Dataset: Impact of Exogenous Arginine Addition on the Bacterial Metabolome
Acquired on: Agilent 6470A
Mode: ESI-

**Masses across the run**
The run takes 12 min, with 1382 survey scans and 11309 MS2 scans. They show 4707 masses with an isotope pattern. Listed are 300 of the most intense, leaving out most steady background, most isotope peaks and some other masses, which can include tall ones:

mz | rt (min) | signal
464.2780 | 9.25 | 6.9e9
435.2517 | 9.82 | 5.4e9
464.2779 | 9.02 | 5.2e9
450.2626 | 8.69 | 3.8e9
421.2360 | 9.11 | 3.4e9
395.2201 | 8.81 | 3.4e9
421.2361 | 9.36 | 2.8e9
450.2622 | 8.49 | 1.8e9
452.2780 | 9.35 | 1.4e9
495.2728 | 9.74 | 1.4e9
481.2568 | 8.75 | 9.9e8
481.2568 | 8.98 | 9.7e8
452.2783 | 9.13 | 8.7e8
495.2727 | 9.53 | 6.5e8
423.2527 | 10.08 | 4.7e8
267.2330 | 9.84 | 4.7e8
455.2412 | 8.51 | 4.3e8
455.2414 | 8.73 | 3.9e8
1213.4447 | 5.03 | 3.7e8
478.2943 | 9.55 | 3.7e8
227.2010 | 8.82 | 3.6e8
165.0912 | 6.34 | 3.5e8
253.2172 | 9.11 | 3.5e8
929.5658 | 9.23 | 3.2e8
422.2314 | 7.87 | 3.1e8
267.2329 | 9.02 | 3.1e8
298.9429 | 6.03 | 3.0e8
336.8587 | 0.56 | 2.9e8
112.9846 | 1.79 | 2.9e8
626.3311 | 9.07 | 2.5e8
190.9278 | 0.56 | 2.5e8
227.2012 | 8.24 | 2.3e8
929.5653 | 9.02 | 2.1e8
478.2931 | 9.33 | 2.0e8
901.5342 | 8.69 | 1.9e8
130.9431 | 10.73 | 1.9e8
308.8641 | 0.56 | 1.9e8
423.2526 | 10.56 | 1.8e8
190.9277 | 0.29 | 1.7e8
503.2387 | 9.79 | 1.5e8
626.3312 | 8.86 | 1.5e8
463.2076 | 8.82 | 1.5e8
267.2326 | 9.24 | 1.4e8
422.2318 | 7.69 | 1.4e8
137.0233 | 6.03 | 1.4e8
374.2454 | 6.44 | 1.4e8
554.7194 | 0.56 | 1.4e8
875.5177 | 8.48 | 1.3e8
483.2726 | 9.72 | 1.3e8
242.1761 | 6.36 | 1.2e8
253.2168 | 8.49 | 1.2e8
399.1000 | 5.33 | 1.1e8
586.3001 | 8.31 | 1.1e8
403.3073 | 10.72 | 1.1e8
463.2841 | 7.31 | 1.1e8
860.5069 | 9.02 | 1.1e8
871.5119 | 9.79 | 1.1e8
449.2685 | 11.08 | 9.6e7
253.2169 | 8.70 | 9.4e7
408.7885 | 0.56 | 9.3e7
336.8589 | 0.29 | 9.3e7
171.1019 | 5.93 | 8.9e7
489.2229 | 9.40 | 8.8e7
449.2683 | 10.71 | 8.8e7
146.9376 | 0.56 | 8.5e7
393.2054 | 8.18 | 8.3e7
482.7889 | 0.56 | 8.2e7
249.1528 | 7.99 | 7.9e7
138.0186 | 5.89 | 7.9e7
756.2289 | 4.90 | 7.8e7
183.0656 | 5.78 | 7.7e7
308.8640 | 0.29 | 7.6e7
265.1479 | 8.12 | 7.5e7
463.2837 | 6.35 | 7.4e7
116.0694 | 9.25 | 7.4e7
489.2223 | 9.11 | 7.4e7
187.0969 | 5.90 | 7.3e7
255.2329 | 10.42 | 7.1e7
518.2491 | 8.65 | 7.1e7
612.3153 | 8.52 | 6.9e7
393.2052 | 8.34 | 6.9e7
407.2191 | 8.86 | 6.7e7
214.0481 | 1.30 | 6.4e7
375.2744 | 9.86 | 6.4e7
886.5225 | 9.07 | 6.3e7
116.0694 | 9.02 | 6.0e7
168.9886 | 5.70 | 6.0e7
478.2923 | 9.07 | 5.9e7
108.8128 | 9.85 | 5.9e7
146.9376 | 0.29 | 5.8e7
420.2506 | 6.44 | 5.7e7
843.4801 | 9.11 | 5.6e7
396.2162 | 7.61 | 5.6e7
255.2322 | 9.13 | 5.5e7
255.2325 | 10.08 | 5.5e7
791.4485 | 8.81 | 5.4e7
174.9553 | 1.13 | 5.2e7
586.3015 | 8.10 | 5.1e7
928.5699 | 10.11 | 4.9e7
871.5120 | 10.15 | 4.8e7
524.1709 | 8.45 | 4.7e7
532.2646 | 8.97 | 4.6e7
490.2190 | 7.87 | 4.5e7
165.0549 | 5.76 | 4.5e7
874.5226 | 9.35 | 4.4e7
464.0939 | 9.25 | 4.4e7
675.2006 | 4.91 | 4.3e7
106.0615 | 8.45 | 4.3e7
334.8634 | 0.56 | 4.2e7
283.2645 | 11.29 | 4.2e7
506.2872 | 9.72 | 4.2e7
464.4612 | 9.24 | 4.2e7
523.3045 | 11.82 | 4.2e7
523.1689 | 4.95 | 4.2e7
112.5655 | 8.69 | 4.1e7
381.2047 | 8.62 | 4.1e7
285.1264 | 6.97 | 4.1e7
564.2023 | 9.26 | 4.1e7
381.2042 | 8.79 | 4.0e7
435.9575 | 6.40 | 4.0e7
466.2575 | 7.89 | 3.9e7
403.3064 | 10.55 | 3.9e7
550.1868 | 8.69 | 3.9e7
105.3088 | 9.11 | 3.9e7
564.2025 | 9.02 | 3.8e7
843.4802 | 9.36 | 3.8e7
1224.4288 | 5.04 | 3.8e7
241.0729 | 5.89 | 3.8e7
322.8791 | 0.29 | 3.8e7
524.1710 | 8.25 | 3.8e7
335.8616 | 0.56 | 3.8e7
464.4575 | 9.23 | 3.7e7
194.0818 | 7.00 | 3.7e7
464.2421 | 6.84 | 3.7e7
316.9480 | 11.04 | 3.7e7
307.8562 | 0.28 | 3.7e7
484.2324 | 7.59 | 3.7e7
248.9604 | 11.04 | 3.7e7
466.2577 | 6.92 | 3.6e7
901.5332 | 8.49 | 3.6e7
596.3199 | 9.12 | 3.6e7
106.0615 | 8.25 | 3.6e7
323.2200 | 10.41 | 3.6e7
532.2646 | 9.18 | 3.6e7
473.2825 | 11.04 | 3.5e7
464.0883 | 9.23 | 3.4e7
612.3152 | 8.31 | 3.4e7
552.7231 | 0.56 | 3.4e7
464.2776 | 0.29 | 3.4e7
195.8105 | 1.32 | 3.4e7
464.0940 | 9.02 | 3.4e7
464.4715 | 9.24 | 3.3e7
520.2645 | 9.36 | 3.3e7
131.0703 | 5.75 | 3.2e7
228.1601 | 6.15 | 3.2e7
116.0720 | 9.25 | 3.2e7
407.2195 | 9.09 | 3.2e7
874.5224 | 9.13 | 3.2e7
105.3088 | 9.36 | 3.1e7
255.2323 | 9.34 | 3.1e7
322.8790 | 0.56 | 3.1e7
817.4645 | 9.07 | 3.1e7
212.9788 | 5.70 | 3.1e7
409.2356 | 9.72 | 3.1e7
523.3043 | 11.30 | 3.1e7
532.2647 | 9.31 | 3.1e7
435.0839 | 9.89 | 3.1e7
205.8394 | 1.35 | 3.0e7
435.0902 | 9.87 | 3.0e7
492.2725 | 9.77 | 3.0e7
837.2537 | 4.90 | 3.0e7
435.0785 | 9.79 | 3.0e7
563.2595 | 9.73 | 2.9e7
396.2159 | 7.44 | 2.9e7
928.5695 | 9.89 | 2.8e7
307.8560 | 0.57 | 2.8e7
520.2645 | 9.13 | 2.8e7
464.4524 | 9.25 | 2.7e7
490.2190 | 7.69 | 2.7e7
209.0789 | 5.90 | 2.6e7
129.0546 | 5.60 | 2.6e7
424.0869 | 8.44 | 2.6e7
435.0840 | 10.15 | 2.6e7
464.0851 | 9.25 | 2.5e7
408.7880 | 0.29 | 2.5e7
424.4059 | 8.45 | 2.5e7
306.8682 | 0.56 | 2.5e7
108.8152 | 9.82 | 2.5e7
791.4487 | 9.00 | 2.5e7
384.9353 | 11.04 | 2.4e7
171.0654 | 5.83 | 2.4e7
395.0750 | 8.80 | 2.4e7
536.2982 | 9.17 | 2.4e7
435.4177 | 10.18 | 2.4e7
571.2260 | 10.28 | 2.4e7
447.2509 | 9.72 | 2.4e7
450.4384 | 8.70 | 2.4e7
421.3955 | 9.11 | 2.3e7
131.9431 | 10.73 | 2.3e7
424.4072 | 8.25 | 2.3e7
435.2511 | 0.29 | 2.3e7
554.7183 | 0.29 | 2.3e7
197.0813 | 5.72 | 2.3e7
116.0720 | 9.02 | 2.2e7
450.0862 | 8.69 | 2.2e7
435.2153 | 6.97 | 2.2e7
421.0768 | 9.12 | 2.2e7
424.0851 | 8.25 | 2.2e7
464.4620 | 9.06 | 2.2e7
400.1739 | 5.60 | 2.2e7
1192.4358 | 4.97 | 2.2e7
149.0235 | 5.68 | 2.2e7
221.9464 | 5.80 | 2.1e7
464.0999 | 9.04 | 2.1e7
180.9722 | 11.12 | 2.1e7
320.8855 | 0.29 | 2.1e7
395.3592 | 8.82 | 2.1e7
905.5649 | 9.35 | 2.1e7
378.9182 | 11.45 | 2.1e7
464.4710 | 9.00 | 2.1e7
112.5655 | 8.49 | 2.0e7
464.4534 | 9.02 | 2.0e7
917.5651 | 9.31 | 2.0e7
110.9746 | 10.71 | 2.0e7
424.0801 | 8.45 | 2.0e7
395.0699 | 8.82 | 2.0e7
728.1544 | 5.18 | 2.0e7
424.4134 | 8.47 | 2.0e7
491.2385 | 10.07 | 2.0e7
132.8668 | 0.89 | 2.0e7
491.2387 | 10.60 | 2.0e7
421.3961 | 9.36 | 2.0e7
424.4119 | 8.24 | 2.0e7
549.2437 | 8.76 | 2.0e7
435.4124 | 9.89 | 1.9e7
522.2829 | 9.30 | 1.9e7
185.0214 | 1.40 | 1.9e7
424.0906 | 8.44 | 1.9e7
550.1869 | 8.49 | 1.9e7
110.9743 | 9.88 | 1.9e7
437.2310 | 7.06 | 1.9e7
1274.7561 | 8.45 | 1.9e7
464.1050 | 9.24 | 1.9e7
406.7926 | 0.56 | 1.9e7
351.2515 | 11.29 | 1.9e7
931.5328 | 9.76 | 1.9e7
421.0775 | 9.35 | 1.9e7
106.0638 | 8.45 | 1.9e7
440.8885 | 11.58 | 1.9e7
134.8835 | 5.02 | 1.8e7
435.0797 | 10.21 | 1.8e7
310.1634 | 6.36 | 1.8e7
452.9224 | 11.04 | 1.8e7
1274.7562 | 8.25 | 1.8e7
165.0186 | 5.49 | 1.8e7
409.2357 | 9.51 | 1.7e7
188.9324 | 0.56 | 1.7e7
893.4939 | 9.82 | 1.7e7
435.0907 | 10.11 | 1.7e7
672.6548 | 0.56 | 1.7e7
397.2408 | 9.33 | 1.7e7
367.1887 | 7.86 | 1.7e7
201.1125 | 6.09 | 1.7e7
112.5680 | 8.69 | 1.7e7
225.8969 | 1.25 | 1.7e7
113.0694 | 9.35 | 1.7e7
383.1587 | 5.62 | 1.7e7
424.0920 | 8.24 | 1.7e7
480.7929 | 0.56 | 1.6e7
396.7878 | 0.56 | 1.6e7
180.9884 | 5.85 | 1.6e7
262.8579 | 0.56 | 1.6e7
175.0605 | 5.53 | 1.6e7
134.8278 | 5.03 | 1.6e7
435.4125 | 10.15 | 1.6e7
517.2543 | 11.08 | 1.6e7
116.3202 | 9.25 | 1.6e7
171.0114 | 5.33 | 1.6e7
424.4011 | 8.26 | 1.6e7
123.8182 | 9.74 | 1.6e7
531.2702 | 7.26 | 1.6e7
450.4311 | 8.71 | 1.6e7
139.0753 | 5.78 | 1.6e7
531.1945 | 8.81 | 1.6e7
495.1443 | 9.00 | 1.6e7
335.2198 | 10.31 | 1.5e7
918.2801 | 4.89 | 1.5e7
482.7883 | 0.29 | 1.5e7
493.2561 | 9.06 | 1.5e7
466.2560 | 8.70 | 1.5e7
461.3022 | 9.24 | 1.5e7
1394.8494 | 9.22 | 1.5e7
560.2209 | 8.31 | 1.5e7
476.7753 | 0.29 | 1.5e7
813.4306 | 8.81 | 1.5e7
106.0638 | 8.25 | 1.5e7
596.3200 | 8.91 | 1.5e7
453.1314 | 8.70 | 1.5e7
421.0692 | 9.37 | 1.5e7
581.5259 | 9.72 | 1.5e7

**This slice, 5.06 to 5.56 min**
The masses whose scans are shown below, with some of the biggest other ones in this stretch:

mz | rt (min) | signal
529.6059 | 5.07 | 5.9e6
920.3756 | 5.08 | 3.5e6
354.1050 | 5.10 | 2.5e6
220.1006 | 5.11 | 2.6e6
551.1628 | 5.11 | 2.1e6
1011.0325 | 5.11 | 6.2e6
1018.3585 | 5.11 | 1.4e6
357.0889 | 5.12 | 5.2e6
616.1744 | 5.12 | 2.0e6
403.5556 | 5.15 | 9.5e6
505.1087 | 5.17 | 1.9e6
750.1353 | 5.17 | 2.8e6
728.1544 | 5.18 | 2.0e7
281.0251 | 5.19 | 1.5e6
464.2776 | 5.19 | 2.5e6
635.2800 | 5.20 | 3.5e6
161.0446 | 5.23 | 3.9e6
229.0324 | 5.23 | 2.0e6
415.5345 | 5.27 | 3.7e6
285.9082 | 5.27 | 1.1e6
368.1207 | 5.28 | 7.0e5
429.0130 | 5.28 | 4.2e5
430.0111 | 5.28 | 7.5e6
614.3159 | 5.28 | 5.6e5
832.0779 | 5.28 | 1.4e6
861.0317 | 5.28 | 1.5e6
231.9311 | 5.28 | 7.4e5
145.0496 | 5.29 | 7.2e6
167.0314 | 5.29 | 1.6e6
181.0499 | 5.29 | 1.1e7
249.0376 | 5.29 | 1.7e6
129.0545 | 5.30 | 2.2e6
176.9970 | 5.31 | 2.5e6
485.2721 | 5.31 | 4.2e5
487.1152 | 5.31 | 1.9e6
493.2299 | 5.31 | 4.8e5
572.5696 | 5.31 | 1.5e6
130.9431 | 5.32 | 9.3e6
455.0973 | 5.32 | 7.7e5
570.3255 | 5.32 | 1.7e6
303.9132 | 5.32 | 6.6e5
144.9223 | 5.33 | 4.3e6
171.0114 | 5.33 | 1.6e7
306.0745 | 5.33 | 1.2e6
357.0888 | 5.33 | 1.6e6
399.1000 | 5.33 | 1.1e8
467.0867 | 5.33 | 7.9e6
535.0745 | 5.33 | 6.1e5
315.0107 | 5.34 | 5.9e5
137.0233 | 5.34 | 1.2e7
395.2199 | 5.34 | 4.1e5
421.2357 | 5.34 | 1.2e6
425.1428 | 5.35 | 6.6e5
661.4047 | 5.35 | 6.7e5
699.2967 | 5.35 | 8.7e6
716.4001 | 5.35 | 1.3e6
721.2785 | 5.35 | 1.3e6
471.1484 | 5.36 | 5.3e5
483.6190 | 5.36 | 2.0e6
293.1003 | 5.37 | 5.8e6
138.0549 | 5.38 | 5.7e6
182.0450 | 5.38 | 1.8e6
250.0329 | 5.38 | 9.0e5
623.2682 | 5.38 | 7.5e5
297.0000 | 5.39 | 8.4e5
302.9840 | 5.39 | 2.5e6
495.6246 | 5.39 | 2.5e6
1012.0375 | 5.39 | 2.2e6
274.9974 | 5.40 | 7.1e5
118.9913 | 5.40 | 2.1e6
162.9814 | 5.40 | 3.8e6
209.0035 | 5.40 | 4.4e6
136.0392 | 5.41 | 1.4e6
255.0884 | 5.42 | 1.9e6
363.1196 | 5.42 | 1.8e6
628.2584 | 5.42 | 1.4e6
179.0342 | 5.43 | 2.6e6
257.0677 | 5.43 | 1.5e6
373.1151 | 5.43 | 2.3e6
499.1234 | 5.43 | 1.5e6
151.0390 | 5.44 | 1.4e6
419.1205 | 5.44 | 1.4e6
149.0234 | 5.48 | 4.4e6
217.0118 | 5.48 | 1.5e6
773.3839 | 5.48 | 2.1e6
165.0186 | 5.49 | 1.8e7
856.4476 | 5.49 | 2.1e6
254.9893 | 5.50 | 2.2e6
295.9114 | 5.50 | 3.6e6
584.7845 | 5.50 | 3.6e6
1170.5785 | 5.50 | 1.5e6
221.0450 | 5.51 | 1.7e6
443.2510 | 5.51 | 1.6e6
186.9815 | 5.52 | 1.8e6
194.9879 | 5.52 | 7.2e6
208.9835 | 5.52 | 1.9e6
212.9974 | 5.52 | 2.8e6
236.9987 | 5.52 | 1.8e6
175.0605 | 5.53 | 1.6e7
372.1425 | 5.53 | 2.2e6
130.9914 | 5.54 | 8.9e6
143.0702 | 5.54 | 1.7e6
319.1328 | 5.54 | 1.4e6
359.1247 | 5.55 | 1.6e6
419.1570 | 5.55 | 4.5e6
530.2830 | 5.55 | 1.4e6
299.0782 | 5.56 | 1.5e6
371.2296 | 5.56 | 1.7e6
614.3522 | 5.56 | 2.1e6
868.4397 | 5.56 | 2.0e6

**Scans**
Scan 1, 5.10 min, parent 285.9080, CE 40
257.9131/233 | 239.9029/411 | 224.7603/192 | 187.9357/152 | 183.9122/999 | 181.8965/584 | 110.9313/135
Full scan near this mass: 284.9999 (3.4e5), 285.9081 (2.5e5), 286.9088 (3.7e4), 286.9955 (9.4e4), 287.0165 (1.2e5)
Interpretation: Likely inorganic or metal-containing ion. (p = 0.80)

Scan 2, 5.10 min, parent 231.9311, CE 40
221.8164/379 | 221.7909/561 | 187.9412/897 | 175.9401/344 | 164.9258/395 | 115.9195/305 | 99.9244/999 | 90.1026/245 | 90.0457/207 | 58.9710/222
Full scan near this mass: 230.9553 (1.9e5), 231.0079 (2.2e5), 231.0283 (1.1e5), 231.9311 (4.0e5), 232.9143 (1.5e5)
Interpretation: Likely inorganic or metal-containing ion. (p = 0.65)

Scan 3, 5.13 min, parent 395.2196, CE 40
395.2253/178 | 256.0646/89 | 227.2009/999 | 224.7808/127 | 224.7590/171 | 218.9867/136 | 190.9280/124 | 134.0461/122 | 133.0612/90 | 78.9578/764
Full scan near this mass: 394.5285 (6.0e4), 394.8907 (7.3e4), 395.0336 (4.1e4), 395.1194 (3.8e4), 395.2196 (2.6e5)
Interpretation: C18H36O7P-; most likely C18H37O7P as [M-H]-. No structure assigned. A better scan would help confirm this. (p = 0.92) The spectrum may be mixed.
Ranked candidates for C18H37O7P [M-H]-: CCCCCCCCCCCCCC(=O)OCC(O)COP(=O)(O)OC (in silico), p=0.12 | (2-methoxy-3-phosphonooxypropyl) tetradecanoate, CCCCCCCCCCCCCC(=O)OCC(COP(=O)(O)O)OC, p=0.05 | CCCCCCCCCCCCCC(=O)OC(CO)COP(=O)(O)OC (in silico), p=0.04 | other, p=0.79

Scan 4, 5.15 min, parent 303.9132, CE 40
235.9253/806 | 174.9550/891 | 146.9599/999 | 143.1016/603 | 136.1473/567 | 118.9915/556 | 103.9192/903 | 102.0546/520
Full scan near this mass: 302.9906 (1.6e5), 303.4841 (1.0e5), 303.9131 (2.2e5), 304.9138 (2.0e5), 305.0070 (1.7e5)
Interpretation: Likely inorganic or metal-containing ion. A better scan would help confirm this. (p = 0.78) The spectrum may be mixed.

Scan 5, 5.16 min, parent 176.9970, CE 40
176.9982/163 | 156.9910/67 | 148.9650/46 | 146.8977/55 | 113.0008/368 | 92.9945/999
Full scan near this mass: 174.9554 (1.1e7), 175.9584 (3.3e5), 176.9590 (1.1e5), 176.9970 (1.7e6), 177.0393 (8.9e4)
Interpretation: Assigned product ions: 156.9910 C4HF4O2-, 113.0008 C3HF4-, 92.9945 C3F3-. Ion formula C4H2F5O2-; adduct and structure open. (p = 0.99)

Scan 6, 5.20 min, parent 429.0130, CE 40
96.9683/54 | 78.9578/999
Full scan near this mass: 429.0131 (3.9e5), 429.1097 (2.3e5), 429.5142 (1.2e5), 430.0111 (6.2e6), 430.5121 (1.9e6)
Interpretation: Likely inorganic or metal-containing ion. (p = 0.80) The spectrum may be mixed.

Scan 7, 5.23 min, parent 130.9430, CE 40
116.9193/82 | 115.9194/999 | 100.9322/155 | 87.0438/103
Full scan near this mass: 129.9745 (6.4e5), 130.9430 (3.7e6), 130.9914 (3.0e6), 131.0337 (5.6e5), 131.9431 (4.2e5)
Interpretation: Likely inorganic or metal-containing ion. (p = 0.80) The spectrum may be mixed.

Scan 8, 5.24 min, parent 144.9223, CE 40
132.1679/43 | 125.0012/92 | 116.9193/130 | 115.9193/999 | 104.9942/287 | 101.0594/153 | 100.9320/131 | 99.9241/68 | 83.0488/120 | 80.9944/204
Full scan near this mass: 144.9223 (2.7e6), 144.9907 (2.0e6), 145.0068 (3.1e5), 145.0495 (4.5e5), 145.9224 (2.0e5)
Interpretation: Probably not a sample metabolite as such: iron adduct ion, FeC2HO4-. (p = 0.87) The spectrum may be mixed.

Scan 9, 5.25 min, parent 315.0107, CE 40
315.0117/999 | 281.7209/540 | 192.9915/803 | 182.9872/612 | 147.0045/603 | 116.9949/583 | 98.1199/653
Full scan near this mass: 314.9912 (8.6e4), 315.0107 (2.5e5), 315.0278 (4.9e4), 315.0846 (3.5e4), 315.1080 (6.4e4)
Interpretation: Ion formula probably C8H6F7O5-. Another ion of the same compound would help confirm this. (p = 0.68) The spectrum may be mixed.

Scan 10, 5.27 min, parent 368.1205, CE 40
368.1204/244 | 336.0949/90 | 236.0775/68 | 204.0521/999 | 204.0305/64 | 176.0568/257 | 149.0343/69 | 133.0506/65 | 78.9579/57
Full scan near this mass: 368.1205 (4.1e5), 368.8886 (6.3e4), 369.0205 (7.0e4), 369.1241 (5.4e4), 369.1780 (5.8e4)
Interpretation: Assigned ions: 336.0949 C13H14N5O6-, 149.0343 C7H5N2O2-. C14H18N5O7-; most likely C14H19N5O7 as [M-H]-. No structure assigned. (p = 0.98).
Ranked candidates for C14H19N5O7 [M-H]-: N2-(1-Methoxycarbonylethyl)guanosine, COC(=O)C(C)Nc1nc2c(ncn2C2OC(CO)C(O)C2O)c(=O)[nH]1, p=0.46 | other, p=0.54

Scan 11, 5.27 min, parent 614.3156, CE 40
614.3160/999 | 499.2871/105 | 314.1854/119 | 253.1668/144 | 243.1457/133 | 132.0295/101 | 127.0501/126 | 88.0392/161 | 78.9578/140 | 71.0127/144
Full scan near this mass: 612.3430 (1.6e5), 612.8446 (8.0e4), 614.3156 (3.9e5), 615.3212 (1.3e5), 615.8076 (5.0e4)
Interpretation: Peaks explained: 314.1854 C18H24N3O2-, 253.1668 C12H21N4O2-, 243.1457 C10H19N4O3-, 127.0501 C5H7N2O2-, 88.0392 C3H6NO2-, 71.0127 C3H3O2-. [M-H]- of C26H45N7O10; a weak lead is CC(C)CC(NC(=O)C(C)NC(=O)C(C)NC(=O)C(CCC(N)=O)NC(=O)C(N)C(C)C)C(=O)NC(CC(=O)O)C(=O)O or something close to it. (p = 0.54)

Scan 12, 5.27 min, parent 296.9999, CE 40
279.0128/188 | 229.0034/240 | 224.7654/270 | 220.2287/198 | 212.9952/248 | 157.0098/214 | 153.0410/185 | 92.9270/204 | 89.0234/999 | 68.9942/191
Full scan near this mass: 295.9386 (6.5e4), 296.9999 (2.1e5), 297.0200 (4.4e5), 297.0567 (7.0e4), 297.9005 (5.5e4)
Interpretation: Ion formula probably C8H4F7O4-. Another ion of the same compound would help confirm this. The spectrum may be mixed.

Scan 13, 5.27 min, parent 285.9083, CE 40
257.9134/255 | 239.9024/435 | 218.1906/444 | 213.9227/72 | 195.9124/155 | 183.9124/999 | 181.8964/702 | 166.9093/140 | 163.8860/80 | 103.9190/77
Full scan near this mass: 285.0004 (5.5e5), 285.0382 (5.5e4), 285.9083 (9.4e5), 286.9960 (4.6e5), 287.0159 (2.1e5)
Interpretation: Likely inorganic or metal-containing ion. (p = 0.80)

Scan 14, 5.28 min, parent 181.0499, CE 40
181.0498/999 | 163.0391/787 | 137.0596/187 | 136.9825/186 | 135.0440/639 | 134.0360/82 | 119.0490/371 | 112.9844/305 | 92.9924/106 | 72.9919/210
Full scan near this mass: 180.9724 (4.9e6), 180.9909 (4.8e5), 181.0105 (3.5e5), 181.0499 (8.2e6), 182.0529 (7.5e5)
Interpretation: Assigned ions: 163.0391 C9H7O3-, 135.0440 C8H7O2-, 119.0490 C8H7O-, 72.9919 C2HO3-. C9H10O4, seen as [M-H]-. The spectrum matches Hydroxyphenyllactic acid, O=C(O)C(O)Cc1ccc(O)cc1 (MSI level 2). Ambiguous: 4-Hydroxyphenyllactic acid (CC(O)(C(=O)O)c1ccc(O)cc1) fits too.

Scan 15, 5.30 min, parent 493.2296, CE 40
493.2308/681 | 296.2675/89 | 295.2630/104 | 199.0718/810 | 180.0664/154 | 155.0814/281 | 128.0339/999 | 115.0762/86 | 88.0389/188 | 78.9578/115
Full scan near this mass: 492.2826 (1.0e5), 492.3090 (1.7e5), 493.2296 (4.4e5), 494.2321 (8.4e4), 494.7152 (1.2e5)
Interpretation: Candidate ion formulas, none certain: C21H38N2O9P- 0.19.

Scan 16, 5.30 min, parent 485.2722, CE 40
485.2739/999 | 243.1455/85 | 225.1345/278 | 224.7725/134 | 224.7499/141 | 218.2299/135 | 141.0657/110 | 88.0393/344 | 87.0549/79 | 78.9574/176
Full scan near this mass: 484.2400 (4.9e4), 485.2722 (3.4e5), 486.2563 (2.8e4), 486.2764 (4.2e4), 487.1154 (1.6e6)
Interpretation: No annotation.

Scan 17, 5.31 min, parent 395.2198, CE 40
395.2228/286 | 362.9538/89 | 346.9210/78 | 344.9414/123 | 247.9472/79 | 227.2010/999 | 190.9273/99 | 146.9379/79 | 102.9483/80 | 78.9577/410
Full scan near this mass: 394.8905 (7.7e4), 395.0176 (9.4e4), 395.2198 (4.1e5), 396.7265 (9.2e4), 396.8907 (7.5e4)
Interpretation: C18H36O7P-; most likely C18H37O7P as [M-H]-. No structure assigned. A better scan would help confirm this. (p = 0.71).
Ranked candidates for C18H37O7P [M-H]-: (2-methoxy-3-phosphonooxypropyl) tetradecanoate, CCCCCCCCCCCCCC(=O)OCC(COP(=O)(O)O)OC, p=0.19 | CCCCCCCCCCCCCC(=O)OCC(O)COP(=O)(O)OC (in silico), p=0.05 | other, p=0.76

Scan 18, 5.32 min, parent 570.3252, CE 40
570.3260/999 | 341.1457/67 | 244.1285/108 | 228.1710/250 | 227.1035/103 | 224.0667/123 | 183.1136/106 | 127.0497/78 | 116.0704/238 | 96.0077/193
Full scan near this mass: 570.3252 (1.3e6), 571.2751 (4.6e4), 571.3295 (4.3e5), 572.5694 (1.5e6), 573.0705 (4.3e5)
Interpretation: Assigned product ions: 228.1710 C11H22N3O2-, 116.0704 C5H10NO2-, 96.0077 C4H2NO2-. Ion formula C25H44N7O8-; adduct and structure open. (p = 0.99)

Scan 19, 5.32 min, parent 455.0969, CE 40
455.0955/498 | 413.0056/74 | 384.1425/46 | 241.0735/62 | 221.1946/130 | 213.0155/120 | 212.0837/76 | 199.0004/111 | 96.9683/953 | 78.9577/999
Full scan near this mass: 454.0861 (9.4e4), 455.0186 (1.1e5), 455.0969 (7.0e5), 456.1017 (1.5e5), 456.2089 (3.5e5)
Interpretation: Fragment formulas: 96.9683 H2O4P-, 78.9577 O3P-. Level 2: flavin mononucleotide | C17H21N4O9P | [M-H]- | Cc1cc2nc3c(=O)[nH]c(=O)nc-3n(CC(O)C(O)C(O)COP(=O)(O)O)c2cc1C

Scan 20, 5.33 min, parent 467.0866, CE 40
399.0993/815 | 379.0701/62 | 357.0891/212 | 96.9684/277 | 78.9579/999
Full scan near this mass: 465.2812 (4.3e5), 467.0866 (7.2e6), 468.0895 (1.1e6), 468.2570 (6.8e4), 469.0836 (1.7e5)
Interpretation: C14H25N2NaO10PS-; most likely C13H25N2O8PS as [M-H+HCOONa]-. No structure assigned. (p = 0.91) Class: Carboxylic acids and derivatives. Another ion of the same compound would help confirm this.

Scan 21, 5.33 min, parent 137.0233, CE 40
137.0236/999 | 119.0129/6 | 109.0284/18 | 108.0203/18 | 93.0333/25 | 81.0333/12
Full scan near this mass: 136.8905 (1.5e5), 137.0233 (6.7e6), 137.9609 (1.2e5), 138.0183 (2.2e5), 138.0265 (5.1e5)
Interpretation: Assigned product ions: 109.0284 C6H5O2-, 93.0333 C6H5O-, 81.0333 C5H5O-. Ion formula C7H5O3-; adduct and structure open. (p = 1.00)

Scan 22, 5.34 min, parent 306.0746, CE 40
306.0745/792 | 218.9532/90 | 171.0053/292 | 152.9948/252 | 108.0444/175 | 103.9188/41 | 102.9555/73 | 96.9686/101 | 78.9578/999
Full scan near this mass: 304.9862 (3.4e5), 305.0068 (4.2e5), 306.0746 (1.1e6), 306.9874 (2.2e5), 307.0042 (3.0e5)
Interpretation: Assigned product ions: 171.0053 C3H8O6P-, 78.9578 O3P-. Ion C11H17NO7P-; neutral C11H18NO7P, RDBE 4; structure open.

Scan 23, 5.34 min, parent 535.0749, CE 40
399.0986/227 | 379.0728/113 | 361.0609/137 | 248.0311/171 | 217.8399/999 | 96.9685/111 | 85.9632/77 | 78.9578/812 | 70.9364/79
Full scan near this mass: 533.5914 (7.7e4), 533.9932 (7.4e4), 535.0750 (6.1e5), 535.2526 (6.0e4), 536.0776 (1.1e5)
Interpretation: Likely inorganic or metal-containing ion. (p = 0.65)

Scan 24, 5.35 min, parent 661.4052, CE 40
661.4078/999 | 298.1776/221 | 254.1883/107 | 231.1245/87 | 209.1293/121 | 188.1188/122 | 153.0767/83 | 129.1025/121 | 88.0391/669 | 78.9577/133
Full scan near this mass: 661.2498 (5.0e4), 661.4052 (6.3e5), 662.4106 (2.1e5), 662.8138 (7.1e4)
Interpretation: No confident match or formula.

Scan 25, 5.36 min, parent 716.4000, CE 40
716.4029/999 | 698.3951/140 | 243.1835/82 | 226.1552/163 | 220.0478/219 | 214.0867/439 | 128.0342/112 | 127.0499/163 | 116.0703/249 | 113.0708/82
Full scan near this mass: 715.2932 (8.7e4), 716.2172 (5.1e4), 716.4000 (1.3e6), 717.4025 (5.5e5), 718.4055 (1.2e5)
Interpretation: Not annotated.

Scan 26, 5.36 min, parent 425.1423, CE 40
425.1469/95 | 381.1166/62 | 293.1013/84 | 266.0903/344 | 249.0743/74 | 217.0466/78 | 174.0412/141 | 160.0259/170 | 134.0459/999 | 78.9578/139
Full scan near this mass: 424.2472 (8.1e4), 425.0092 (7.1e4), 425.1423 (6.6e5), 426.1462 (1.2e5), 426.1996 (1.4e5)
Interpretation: [M+Na-2H]- of C19H24N4O6; a weak lead is CC(NC(=O)C(Cc1c[nH]c2ccccc12)NC(=O)C(N)CCC(=O)O)C(=O)O or something close to it. Another ion of the same compound would help confirm this. (p = 0.51)

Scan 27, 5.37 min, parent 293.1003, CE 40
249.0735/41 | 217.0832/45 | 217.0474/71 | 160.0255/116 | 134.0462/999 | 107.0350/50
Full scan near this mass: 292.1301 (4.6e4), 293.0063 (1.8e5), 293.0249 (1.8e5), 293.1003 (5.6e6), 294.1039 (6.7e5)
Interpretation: C11H13N6O4-; most likely C11H14N6O4 as [M-H]-. No structure assigned. (p = 0.96).
Ranked candidates for C11H14N6O4 [M-H]-: COC(=O)C(NC(=O)Nc1ncnc2nc[nH]c12)C(C)O (in silico), p=0.22 | other, p=0.78

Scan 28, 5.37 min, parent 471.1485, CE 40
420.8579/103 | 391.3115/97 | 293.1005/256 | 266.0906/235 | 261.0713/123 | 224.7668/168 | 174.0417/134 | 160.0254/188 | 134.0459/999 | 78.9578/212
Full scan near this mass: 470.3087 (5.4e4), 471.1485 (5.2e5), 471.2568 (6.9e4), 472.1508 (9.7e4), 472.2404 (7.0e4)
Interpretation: Appears at about the same time as scan 26, and the two masses fit one molecule, C19H24N4O6, as [M+Na-2H]- there and [M-H+HCOONa]- here. That would make the ion C20H24N4NaO8-.

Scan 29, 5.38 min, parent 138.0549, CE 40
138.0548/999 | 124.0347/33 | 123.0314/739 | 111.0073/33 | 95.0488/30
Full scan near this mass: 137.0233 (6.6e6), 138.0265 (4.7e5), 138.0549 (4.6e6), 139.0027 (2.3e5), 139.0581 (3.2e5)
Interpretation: C7H8NO2-; most likely C7H9NO2 as [M-H]-. No structure assigned. (p = 0.98)

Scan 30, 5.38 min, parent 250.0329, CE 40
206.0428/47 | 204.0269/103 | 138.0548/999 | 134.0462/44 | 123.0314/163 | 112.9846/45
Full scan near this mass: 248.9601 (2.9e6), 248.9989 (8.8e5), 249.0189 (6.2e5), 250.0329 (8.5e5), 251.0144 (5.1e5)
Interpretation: Ion formula probably C9H9NNaO6-. Another ion of the same compound would help confirm this. (p = 0.86)

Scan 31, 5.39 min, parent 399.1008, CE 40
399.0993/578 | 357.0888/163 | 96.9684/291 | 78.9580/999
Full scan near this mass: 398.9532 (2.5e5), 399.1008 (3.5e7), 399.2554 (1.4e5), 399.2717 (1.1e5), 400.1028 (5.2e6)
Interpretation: Elutes with scan 20, and the two masses fit one molecule, C13H25N2O8PS, as [M-H+HCOONa]- there and [M-H]- here. Fragment formulas: 96.9684 H2O4P-, 78.9580 O3P-. [M-H]- of C13H25N2O8PS; a weak lead is S-acetylphosphopantotheine, CC(=O)SCCNC(=O)CCNC(=O)C(O)C(C)(C)COP(=O)(O)O or something close to it. (p = 0.51).
Ranked candidates for C13H25N2O8PS [M-H]-: S-acetylphosphopantotheine, CC(=O)SCCNC(=O)CCNC(=O)C(O)C(C)(C)COP(=O)(O)O, p=0.38 | other, p=0.62

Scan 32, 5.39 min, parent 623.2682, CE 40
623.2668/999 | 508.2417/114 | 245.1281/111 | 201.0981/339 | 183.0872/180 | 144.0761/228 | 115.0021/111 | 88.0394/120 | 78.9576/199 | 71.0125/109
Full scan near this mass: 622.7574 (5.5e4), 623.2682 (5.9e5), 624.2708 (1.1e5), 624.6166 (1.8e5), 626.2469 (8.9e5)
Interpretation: Not annotated.

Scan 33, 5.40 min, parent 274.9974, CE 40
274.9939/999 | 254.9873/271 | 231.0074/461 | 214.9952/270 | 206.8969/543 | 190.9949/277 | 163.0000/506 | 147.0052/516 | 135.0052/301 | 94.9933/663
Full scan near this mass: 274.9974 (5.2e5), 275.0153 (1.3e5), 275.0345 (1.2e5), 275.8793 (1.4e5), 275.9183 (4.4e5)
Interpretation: Losses from the precursor: CO2 to 231.0074. The spectrum may be mixed.

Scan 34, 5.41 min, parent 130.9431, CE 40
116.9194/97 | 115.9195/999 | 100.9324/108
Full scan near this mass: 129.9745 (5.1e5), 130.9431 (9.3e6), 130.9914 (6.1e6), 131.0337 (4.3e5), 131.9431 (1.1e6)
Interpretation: Likely inorganic or metal-containing ion. (p = 0.80)

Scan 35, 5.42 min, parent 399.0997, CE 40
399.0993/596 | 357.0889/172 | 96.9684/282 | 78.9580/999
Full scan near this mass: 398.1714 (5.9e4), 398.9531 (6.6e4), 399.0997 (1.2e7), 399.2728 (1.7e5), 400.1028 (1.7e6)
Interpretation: Comes out with scan 20, and the two masses fit one molecule, C13H25N2O8PS, as [M-H+HCOONa]- there and [M-H]- here. Peaks explained: 96.9684 H2O4P-, 78.9580 O3P-. [M-H]- of C13H25N2O8PS; a weak lead is S-acetylphosphopantotheine, CC(=O)SCCNC(=O)CCNC(=O)C(O)C(C)(C)COP(=O)(O)O or something close to it. (p = 0.51).
Ranked candidates for C13H25N2O8PS [M-H]-: S-acetylphosphopantotheine, CC(=O)SCCNC(=O)CCNC(=O)C(O)C(C)(C)COP(=O)(O)O, p=0.38 | other, p=0.62

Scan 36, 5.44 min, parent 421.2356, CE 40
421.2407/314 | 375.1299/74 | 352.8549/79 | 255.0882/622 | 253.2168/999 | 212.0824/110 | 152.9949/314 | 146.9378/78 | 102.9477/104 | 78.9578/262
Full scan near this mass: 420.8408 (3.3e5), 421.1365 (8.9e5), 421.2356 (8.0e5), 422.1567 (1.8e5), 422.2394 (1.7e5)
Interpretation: Assigned ions: 253.2168 C16H29O2-, 152.9949 C3H6O5P-. C20H38O7P-; most likely C20H39O7P as [M-H]-. No structure assigned. (p = 0.95). Class: Glycerophospholipids.
Ranked candidates for C20H39O7P [M-H]-: CCCCCCC=CCCCCCCCC(=O)OCC(O)COP(=O)(O)OC (in silico), p=0.07 | other, p=0.93

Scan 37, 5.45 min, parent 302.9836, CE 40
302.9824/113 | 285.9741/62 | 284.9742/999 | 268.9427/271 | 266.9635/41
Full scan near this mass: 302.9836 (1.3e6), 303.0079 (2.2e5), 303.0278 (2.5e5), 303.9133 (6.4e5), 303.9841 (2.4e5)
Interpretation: Likely inorganic or metal-containing ion. (p = 0.80)

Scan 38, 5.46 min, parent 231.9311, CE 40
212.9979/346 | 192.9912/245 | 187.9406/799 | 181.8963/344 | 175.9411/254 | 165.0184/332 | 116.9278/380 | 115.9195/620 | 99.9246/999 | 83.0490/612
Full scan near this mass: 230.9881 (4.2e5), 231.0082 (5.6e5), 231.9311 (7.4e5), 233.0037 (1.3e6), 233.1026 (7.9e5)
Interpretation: Losses from the precursor: CO2 to 187.9406.

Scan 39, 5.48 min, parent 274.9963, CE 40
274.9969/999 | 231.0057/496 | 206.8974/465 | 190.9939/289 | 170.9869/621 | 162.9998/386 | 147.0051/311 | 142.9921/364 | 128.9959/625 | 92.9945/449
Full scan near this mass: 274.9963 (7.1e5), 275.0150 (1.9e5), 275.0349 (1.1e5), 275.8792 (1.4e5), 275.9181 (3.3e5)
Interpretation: Losses from the precursor: CO2 to 231.0057.

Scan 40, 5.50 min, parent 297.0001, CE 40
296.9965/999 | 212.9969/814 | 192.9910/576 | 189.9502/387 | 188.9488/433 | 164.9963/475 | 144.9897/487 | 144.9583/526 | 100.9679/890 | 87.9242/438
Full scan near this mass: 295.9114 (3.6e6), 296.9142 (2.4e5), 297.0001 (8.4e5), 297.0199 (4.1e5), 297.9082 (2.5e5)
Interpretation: Ion formula probably C8H4F7O4-. Another ion of the same compound would help confirm this. (p = 0.72) The spectrum may be mixed.

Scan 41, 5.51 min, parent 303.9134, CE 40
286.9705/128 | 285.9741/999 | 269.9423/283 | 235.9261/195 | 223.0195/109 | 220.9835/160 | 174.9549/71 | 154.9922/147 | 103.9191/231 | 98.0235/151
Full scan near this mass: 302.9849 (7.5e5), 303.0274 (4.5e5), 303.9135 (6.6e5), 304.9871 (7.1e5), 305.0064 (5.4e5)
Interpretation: Likely inorganic or metal-containing ion. (p = 0.80)

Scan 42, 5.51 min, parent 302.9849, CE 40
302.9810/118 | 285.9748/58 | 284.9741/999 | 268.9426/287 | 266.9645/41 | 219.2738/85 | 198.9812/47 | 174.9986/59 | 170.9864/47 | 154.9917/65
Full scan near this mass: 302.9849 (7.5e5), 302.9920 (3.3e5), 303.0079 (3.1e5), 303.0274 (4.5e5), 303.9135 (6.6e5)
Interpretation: Likely inorganic or metal-containing ion. (p = 0.80) The spectrum may be mixed.

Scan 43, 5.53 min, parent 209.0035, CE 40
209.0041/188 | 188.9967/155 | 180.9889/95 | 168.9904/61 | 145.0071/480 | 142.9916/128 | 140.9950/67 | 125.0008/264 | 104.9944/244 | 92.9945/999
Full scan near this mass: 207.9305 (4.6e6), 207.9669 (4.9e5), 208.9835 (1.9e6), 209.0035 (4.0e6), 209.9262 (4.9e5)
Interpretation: Peaks explained: 145.0071 C4H2F5-, 125.0008 C4HF4-, 92.9945 C3F3-. Ion formula probably C5H3F6O2-. (p = 0.52)

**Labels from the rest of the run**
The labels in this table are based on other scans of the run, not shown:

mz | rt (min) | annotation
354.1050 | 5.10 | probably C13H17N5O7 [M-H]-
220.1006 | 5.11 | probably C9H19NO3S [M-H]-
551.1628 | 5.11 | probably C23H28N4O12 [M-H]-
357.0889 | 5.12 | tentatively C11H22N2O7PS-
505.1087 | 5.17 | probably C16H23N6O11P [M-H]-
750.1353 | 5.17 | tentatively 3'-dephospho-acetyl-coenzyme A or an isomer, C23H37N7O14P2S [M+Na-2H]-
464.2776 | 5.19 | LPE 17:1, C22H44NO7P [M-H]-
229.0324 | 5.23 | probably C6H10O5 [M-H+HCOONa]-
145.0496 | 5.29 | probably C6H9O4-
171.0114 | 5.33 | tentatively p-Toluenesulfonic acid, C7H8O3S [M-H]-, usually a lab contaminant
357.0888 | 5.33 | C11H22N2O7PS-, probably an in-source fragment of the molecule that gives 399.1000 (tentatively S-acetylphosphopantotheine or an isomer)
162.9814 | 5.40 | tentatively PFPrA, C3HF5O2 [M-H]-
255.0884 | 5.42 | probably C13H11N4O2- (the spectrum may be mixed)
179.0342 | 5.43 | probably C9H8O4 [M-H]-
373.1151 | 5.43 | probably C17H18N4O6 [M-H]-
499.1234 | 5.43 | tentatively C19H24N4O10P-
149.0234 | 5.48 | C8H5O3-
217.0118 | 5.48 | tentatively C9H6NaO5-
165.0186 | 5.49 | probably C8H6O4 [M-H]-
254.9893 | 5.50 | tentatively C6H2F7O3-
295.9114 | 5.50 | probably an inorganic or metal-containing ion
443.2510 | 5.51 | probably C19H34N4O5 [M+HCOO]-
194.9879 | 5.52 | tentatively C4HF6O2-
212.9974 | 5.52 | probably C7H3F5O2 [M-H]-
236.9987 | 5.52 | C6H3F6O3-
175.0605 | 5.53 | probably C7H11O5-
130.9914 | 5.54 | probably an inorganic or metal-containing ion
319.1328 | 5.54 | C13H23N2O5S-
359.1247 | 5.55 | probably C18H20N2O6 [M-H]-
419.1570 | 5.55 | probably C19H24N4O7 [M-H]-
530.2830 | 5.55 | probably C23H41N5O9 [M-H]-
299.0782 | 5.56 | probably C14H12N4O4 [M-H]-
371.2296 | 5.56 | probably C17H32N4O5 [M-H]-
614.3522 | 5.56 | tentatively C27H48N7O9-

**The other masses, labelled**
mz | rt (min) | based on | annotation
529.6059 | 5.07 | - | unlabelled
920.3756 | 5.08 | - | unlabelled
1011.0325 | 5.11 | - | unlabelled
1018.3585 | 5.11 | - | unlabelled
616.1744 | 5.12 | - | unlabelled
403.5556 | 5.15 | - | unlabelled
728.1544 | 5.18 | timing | probably [M-H]- of the molecule that gives 750.1353 (tentatively 3'-dephospho-acetyl-coenzyme A or an isomer)
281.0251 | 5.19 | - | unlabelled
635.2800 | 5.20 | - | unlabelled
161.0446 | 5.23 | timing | probably [M-H]- of the molecule that gives 229.0324 (C6H10O5)
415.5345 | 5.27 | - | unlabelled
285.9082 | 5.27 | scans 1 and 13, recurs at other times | probably an inorganic or metal-containing ion (perhaps background, or a peak's tail)
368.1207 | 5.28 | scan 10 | probably C14H19N5O7 [M-H]-
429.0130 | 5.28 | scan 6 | probably an inorganic or metal-containing ion
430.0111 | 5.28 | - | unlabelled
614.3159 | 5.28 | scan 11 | tentatively CC(C)CC(NC(=O)C(C)NC(=O)C(C)NC(=O)C(CCC(N)=O)NC(=O)C(N)C(C)C)C(=O)NC(CC(=O)O)C(=O)O or an isomer, C26H45N7O10 [M-H]-
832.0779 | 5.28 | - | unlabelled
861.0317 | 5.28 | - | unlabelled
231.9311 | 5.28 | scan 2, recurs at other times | probably an inorganic or metal-containing ion (perhaps background, or a peak's tail)
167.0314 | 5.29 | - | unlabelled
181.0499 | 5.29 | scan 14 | putatively Hydroxyphenyllactic acid or an isomer, C9H10O4 [M-H]-
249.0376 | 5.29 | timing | probably [M-H+HCOONa]- of the molecule that gives 181.0499 (putatively Hydroxyphenyllactic acid or an isomer)
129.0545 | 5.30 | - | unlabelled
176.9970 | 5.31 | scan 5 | C4H2F5O2-
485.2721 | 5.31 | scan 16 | unlabelled
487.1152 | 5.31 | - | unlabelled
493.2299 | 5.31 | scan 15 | unlabelled
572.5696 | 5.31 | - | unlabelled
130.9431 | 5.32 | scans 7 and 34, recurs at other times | probably an inorganic or metal-containing ion (perhaps background, or a peak's tail)
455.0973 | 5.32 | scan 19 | putatively flavin mononucleotide, C17H21N4O9P [M-H]-
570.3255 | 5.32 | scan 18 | C25H44N7O8-
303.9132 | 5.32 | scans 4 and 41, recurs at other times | probably an inorganic or metal-containing ion (perhaps background, or a peak's tail)
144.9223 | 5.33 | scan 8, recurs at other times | probably an iron adduct ion (perhaps background, or a peak's tail)
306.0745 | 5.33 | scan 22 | C11H17NO7P-
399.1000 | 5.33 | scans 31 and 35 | tentatively S-acetylphosphopantotheine or an isomer, C13H25N2O8PS [M-H]-
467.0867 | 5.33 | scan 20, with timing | probably [M-H+HCOONa]- of the molecule that gives 399.1000 (tentatively S-acetylphosphopantotheine or an isomer)
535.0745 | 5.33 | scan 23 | probably an inorganic or metal-containing ion
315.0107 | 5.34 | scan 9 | tentatively C8H6F7O5- (the spectrum may be mixed)
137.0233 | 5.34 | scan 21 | C7H5O3-
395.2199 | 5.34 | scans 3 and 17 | probably C18H37O7P [M-H]- (the spectrum may be mixed)
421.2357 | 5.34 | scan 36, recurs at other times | probably C20H39O7P [M-H]- (perhaps background, or a peak's tail)
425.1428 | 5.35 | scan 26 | tentatively CC(NC(=O)C(Cc1c[nH]c2ccccc12)NC(=O)C(N)CCC(=O)O)C(=O)O or an isomer, C19H24N4O6 [M+Na-2H]-
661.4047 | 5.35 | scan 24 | unlabelled
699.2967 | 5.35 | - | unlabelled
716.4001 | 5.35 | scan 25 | unlabelled
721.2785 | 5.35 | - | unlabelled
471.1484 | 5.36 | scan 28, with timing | probably [M-H+HCOONa]- of the molecule that gives 425.1428 (C19H24N4O6)
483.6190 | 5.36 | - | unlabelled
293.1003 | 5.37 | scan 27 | probably C11H14N6O4 [M-H]-
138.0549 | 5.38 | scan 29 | probably C7H9NO2 [M-H]-
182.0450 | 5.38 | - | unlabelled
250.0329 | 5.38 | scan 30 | tentatively C9H9NNaO6-
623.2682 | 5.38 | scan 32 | unlabelled
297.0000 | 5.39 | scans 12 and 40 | tentatively C8H4F7O4- (the spectrum may be mixed)
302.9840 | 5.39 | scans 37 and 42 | probably an inorganic or metal-containing ion
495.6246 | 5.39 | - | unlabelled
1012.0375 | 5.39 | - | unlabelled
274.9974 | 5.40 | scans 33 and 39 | unlabelled
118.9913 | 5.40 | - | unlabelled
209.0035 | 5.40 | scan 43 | tentatively C5H3F6O2-
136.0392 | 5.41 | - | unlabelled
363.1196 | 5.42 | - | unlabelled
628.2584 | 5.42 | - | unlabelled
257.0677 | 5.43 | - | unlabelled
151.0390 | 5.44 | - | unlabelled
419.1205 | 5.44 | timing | probably [M+HCOO]- of the molecule that gives 373.1151 (C17H18N4O6)
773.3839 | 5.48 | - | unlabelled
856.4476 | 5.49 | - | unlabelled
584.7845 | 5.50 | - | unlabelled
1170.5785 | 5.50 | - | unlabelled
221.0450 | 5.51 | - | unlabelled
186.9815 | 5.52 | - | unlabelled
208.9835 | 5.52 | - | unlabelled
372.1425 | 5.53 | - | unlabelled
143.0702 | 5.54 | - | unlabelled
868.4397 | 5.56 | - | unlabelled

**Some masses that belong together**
- At 5.17 min, 2 masses probably come from one molecule, tentatively 3'-dephospho-acetyl-coenzyme A or an isomer (C23H37N7O14P2S): 750.1353 [M+Na-2H]- and 728.1544 [M-H]-.
- At 5.23 min, 2 masses probably come from one molecule, C6H10O5: 229.0324 [M-H+HCOONa]- and 161.0446 [M-H]-.
- At 5.29 min, 2 masses probably come from one molecule, putatively Hydroxyphenyllactic acid or an isomer (C9H10O4): 181.0499 [M-H]- and 249.0376 [M-H+HCOONa]-.
- At 5.33 min, 3 masses probably come from one molecule, tentatively S-acetylphosphopantotheine or an isomer (C13H25N2O8PS): 399.1000 [M-H]-, 467.0867 [M-H+HCOONa]- and 357.0888 fragment.
- At 5.35 min, 2 masses probably come from one molecule, tentatively CC(NC(=O)C(Cc1c[nH]c2ccccc12)NC(=O)C(N)CCC(=O)O)C(=O)O or an isomer (C19H24N4O6): 425.1428 [M+Na-2H]- and 471.1484 [M-H+HCOONa]-.
- At 5.43 min, 2 masses probably come from one molecule, C17H18N4O6: 373.1151 [M-H]- and 419.1205 [M+HCOO]-.